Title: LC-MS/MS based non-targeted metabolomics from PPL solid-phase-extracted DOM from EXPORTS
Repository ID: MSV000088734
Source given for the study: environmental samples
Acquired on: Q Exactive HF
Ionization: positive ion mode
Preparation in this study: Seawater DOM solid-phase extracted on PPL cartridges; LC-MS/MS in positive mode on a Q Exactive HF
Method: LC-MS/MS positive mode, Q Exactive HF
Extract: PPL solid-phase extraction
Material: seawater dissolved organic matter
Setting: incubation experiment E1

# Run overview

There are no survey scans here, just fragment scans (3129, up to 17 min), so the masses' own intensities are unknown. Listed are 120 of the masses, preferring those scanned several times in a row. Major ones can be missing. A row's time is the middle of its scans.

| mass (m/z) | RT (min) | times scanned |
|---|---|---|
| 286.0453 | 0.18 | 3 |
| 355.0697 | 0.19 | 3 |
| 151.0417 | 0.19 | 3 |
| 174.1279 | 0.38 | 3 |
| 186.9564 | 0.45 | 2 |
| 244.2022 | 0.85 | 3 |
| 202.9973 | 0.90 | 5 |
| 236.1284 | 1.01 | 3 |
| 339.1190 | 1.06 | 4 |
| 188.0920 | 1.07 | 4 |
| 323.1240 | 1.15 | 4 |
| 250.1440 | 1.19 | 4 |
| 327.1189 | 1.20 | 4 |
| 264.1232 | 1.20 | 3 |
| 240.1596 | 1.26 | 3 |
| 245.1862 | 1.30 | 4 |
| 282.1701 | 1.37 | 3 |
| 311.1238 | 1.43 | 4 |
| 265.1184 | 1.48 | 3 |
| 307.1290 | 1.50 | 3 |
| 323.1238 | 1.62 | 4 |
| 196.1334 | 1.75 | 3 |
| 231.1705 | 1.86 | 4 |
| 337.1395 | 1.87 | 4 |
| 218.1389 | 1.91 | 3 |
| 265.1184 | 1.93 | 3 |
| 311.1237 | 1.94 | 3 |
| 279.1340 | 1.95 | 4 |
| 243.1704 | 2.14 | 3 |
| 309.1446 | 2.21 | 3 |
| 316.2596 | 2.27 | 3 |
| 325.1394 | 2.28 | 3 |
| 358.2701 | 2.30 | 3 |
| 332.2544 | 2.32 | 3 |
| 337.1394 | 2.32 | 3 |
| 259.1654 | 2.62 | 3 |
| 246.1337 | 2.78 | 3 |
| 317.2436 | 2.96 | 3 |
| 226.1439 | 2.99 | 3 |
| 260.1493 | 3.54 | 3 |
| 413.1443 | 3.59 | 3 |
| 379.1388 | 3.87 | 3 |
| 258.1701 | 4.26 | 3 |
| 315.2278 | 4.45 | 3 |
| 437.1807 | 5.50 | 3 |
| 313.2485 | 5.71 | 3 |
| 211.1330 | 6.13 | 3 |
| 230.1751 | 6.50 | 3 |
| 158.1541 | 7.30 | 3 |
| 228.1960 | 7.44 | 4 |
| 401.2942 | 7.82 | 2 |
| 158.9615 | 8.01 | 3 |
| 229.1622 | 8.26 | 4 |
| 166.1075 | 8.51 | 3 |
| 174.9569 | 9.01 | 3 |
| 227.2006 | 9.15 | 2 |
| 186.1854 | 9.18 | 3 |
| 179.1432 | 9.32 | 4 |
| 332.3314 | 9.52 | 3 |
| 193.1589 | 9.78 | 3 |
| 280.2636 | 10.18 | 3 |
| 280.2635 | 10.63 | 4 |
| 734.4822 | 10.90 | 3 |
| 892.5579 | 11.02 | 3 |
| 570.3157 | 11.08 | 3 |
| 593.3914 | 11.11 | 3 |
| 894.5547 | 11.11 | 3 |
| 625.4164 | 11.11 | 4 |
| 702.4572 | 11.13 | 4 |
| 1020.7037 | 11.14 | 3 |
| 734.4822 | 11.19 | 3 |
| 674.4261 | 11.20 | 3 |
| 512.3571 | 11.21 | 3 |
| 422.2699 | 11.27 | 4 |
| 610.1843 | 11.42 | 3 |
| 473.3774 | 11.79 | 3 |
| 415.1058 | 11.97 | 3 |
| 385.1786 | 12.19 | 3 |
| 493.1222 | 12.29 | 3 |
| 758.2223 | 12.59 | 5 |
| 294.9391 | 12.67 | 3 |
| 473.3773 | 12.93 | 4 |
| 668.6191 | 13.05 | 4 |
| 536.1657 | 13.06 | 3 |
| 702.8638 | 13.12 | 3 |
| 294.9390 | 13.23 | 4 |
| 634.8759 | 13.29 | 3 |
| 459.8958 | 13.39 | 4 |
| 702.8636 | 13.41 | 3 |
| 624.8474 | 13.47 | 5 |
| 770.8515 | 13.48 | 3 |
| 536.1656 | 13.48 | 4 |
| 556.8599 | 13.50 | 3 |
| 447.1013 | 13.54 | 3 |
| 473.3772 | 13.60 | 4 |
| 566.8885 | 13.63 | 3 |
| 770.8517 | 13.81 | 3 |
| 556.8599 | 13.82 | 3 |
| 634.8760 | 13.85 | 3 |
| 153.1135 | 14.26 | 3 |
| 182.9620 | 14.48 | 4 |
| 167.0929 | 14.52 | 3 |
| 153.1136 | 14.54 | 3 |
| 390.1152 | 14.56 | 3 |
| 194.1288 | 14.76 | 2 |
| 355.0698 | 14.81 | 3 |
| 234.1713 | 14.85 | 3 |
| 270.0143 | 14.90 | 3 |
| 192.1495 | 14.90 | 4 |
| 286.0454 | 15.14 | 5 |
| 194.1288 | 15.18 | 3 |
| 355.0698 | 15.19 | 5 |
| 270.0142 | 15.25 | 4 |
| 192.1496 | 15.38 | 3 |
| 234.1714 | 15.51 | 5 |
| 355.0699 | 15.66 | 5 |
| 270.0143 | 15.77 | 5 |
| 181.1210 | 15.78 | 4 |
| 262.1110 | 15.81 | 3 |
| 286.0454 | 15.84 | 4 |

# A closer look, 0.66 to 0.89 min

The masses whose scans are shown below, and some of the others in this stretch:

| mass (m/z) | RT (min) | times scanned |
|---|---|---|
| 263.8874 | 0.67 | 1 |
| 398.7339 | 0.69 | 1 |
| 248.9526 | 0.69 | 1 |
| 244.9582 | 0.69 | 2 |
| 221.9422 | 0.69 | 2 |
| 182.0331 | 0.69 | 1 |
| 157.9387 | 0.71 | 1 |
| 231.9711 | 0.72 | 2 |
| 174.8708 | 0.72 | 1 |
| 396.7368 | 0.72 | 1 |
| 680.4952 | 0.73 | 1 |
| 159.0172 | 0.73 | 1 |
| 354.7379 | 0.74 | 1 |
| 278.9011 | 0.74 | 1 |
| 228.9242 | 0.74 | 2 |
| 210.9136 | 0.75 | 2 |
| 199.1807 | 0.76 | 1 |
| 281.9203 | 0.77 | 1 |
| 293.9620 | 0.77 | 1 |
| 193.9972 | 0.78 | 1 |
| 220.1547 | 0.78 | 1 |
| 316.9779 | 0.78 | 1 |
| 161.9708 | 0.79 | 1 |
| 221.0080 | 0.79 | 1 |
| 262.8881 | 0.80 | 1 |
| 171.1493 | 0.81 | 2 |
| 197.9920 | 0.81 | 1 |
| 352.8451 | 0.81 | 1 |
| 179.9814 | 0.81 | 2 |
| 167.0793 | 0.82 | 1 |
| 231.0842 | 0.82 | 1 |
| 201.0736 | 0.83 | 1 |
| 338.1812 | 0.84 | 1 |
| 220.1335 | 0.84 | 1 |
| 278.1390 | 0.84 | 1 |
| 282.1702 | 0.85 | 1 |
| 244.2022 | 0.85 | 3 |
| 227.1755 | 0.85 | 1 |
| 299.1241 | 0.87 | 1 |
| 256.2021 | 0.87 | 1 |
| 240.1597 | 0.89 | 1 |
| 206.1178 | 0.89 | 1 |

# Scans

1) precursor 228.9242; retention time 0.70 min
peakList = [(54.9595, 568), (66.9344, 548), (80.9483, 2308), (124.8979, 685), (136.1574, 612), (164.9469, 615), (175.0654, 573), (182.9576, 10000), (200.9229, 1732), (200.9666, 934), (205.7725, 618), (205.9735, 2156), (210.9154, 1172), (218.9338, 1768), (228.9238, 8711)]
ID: Reads as inorganic or metal-containing ion. Confidence 0.80.

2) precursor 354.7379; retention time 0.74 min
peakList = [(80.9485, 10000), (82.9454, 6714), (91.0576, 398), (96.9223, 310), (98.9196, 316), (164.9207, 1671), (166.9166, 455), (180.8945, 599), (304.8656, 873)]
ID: Reads as inorganic or metal-containing ion. Confidence 0.80.

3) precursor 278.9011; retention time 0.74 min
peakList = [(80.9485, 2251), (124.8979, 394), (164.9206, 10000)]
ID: Reads as inorganic or metal-containing ion. Confidence 0.80.

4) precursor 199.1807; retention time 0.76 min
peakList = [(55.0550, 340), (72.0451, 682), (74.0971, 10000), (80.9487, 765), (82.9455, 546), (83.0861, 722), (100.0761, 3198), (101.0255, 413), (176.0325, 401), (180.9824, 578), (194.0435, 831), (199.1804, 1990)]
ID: Ion C11H23N2O+, likely [M+H]+ of C11H22N2O; structure open. Confidence 0.93. Likely class: Organic carbonic acids and derivatives.
Peaks:
- m/z 72.0451 C3H6NO+
- m/z 74.0971 C4H12N+
- m/z 83.0861 C6H11+
- m/z 100.0761 C5H10NO+ (C6H13N lost)
- m/z 199.1804 precursor
Candidates for C11H22N2O [M+H]+, with the chance of each:
- 3-cyclohexyl-1,1-diethylurea, CCN(CC)C(=O)NC1CCCCC1, p=0.20
- none of these, p=0.80

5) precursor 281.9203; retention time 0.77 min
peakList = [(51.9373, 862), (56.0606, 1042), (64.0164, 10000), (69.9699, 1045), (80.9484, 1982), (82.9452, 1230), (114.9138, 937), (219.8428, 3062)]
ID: Reads as inorganic or metal-containing ion. Confidence 0.65.

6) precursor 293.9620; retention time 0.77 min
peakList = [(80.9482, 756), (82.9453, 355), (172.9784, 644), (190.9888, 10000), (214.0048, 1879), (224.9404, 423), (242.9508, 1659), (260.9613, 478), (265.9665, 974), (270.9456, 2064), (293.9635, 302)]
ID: Reads as inorganic or metal-containing ion. Confidence 0.80.

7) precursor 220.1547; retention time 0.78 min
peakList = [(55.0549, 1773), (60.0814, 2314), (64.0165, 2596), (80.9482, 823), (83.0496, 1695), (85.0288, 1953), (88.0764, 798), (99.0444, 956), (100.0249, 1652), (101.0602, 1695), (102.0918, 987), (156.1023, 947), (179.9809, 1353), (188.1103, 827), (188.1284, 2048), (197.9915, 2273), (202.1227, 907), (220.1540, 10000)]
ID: Composition C10H22NO4+; not identified further. Confidence 0.94.
Peaks:
- m/z 55.0549 C4H7+
- m/z 60.0814 C3H10N+
- m/z 83.0496 C5H7O+
- m/z 85.0288 C4H5O2+
- m/z 88.0764 C4H10NO+
- m/z 99.0444 C5H7O2+
- m/z 101.0602 C5H9O2+
- m/z 102.0918 C5H12NO+
- m/z 156.1023 C8H14NO2+
- m/z 188.1284 C9H18NO3+ (CH4O lost)
- m/z 220.1540 precursor
Candidates for C10H22NO4 [M]+, with the chance of each:
- COC1OC(C)C(O)C([N+](C)(C)C)C1O, p=0.28
- COC1OC(C)C(O)C(O)C1[N+](C)(C)C (in silico), p=0.04
- none of these, p=0.68

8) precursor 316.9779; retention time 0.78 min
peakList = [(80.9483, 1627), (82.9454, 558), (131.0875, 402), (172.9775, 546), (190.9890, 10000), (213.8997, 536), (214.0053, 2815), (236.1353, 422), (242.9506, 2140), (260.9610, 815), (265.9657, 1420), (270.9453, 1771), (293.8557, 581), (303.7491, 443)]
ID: Reads as inorganic or metal-containing ion. Confidence 0.80.

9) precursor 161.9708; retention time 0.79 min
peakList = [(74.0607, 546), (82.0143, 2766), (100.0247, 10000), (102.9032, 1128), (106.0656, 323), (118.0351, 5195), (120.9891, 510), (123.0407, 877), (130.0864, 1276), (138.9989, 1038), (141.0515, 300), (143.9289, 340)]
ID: Precursor loses SO3 to 82.0143.

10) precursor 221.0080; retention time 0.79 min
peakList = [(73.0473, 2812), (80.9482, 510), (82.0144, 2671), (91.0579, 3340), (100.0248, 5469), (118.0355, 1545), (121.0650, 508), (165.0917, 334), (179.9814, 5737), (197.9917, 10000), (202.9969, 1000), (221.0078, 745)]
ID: Precursor loses H2O to 202.9969.

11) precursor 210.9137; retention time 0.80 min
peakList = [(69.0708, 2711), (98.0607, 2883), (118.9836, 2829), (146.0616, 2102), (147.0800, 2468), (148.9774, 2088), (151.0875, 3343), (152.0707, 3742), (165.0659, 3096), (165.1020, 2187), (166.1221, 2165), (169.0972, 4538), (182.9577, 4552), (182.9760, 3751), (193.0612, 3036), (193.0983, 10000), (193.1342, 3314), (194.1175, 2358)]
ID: Unassigned.

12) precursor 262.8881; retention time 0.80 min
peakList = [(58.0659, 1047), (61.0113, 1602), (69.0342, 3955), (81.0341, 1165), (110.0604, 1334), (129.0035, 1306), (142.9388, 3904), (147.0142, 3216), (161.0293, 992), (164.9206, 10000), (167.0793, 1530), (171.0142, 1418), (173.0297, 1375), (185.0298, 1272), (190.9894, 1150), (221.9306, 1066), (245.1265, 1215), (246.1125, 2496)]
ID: Reads as inorganic or metal-containing ion. A better scan would help confirm this. Confidence 0.78.

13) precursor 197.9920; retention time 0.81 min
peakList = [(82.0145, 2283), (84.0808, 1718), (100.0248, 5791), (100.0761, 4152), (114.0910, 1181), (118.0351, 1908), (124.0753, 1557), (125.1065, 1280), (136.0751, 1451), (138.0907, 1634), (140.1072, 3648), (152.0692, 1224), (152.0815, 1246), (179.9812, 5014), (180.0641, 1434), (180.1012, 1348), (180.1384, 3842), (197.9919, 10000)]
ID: Precursor loses H2O to 179.9812, SO3 to 118.0351.

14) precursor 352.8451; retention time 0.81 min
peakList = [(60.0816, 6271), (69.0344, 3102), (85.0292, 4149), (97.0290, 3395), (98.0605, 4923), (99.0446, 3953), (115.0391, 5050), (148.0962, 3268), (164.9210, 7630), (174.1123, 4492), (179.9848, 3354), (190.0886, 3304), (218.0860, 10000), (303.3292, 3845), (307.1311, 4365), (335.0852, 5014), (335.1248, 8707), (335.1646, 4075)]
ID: Reads as inorganic or metal-containing ion. A better scan would help confirm this. Confidence 0.78.

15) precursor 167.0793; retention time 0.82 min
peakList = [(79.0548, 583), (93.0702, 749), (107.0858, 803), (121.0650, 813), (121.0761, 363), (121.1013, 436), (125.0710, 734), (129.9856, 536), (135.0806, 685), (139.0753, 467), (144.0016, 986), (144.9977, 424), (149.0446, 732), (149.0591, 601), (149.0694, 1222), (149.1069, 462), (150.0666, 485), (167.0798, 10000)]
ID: Precursor loses H2O to 149.0694. Fragments with one fitting formula: 125.0710 C6H9N2O+.

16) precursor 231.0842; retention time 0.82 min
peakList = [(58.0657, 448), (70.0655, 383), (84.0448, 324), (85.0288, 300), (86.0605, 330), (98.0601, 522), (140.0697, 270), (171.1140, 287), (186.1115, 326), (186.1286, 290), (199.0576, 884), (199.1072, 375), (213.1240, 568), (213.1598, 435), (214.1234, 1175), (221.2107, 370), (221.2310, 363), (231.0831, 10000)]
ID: Precursor loses CH4O to 199.0576. Fragments with one fitting formula: 98.0601 C5H8NO+, 86.0605 C4H8NO+, 84.0448 C4H6NO+, 70.0655 C4H8N+, 58.0657 C3H8N+.

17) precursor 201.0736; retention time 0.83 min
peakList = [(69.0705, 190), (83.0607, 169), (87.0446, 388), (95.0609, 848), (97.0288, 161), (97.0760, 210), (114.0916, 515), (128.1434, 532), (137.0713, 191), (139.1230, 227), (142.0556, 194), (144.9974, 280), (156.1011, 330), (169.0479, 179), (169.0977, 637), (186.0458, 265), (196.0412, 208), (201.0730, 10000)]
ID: Precursor loses CH4O to 169.0479. Fragments with one fitting formula: 137.0713 C7H9N2O+, 97.0760 C5H9N2+, 95.0609 C5H7N2+, 87.0446 C4H7O2+, 83.0607 C4H7N2+, 69.0705 C5H9+.

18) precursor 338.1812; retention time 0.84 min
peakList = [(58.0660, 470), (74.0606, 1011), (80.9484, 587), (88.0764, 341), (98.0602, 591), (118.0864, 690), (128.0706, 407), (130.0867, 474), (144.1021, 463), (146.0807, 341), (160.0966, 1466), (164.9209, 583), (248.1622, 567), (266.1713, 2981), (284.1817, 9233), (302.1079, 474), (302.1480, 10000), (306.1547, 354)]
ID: Tentative composition C14H28NO8+.

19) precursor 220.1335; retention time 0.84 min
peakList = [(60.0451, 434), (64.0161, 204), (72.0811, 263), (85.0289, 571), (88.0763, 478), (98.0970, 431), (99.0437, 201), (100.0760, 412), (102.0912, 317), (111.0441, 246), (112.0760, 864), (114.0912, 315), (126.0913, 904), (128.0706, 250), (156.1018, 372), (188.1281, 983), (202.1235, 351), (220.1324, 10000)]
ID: Precursor loses H2O to 202.1235. Fragments with one fitting formula: 126.0913 C7H12NO+, 112.0760 C6H10NO+, 111.0441 C6H7O2+, 100.0760 C5H10NO+, 98.0970 C6H12N+, 88.0763 C4H10NO+, 85.0289 C4H5O2+, 72.0811 C4H10N+.

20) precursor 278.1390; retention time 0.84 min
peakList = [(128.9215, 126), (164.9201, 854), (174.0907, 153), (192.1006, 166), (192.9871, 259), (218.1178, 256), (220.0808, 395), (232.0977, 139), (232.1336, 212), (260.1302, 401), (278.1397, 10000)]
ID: Tentative composition C15H20NO4+.

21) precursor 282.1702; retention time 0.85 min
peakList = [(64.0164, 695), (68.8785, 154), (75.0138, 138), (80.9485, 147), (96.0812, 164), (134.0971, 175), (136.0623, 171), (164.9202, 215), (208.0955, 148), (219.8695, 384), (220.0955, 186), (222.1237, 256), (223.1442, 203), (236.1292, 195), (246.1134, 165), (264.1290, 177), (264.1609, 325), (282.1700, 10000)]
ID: Ion C15H24NO4+, likely [M+H]+ of C15H23NO4; structure open.

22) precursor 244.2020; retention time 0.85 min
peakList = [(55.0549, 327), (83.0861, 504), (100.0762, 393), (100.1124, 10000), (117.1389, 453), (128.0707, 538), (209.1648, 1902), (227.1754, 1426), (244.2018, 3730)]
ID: Tentatively N'-(6-aminohexyl)hexanediamide, NCCCCCCNC(=O)CCCCC(N)=O (C12H25N3O2, [M+H]+). Confidence 0.52.
Peaks:
- m/z 83.0861 C6H11+
- m/z 100.1124 C6H14N+
- m/z 117.1389 C6H17N2+
- m/z 128.0707 C6H10NO2+
- m/z 209.1648 C12H21N2O+ (H2O + NH3 lost)
- m/z 227.1754 C12H23N2O2+ (NH3 lost)
- m/z 244.2018 precursor
Candidates for C12H25N3O2 [M+H]+, with the chance of each:
- N'-(6-aminohexyl)hexanediamide, NCCCCCCNC(=O)CCCCC(N)=O, p=0.52
- none of these, p=0.48

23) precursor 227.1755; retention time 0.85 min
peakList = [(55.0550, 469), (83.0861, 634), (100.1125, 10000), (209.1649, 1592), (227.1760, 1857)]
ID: Composition C12H23N2O2+; not identified further. Confidence 1.00.
Peaks:
- m/z 55.0550 C4H7+
- m/z 83.0861 C6H11+
- m/z 100.1125 C6H14N+
- m/z 209.1649 C12H21N2O+ (H2O lost)
- m/z 227.1760 precursor

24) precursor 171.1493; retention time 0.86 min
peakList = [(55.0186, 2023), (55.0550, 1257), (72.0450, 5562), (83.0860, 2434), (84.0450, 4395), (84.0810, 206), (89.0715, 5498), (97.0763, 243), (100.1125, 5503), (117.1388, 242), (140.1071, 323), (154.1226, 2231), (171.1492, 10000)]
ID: Ion C9H19N2O+, likely [M+H]+ of C9H18N2O; structure open. Confidence 0.79.
Peaks:
- m/z 55.0186 C3H3O+
- m/z 55.0550 C4H7+
- m/z 72.0450 C3H6NO+ (C6H13N lost)
- m/z 83.0860 C6H11+ (C3H8N2O lost)
- m/z 84.0450 C4H6NO+ (C5H13N lost)
- m/z 89.0715 C3H9N2O+ (C6H10 lost)
- m/z 97.0763 C5H9N2+ (C4H10O lost)
- m/z 100.1125 C6H14N+ (C3H5NO lost)
- m/z 117.1388 C6H17N2+ (C3H2O lost)
- m/z 140.1071 C8H14NO+ (CH5N lost)
- m/z 154.1226 C9H16NO+ (NH3 lost)
- m/z 171.1492 precursor

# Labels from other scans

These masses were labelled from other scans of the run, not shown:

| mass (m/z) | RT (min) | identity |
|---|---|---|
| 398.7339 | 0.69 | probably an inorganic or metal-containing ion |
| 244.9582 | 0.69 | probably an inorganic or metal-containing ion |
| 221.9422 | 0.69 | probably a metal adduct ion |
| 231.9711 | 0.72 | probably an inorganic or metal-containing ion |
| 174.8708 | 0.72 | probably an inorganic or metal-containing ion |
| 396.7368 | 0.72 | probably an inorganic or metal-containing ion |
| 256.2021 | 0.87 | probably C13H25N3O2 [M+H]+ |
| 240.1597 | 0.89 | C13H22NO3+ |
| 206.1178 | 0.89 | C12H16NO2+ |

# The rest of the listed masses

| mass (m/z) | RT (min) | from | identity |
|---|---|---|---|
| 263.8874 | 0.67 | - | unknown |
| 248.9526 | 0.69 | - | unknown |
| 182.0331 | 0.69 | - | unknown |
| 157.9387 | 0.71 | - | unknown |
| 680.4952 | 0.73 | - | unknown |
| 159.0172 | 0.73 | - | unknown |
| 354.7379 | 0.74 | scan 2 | probably an inorganic or metal-containing ion |
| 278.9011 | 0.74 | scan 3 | probably an inorganic or metal-containing ion |
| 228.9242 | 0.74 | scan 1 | probably an inorganic or metal-containing ion |
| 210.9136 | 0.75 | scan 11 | unknown |
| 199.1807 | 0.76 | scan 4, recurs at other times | probably C11H22N2O [M+H]+ (perhaps background, or a peak's tail) |
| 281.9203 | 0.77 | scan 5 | probably an inorganic or metal-containing ion |
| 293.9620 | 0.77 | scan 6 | probably an inorganic or metal-containing ion |
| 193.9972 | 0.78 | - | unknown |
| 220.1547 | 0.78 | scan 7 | C10H22NO4+ |
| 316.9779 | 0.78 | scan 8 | probably an inorganic or metal-containing ion |
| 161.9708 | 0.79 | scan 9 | unknown |
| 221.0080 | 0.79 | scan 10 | unknown |
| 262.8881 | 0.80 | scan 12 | probably an inorganic or metal-containing ion |
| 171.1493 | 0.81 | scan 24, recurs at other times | probably C9H18N2O [M+H]+ (perhaps background, or a peak's tail) |
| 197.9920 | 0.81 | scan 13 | unknown |
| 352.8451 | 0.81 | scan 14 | probably an inorganic or metal-containing ion |
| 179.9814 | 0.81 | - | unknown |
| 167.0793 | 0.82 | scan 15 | unknown |
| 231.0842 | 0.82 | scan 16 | unknown |
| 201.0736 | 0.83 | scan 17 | unknown |
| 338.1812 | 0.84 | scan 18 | tentatively C14H28NO8+ |
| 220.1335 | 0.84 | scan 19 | unknown |
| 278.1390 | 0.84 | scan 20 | tentatively C15H20NO4+ |
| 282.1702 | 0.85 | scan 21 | probably C15H23NO4 [M+H]+ |
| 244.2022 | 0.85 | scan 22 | tentatively N'-(6-aminohexyl)hexanediamide, C12H25N3O2 [M+H]+, usually a lab contaminant |
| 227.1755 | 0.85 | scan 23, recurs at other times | C12H23N2O2+ (perhaps background, or a peak's tail) |
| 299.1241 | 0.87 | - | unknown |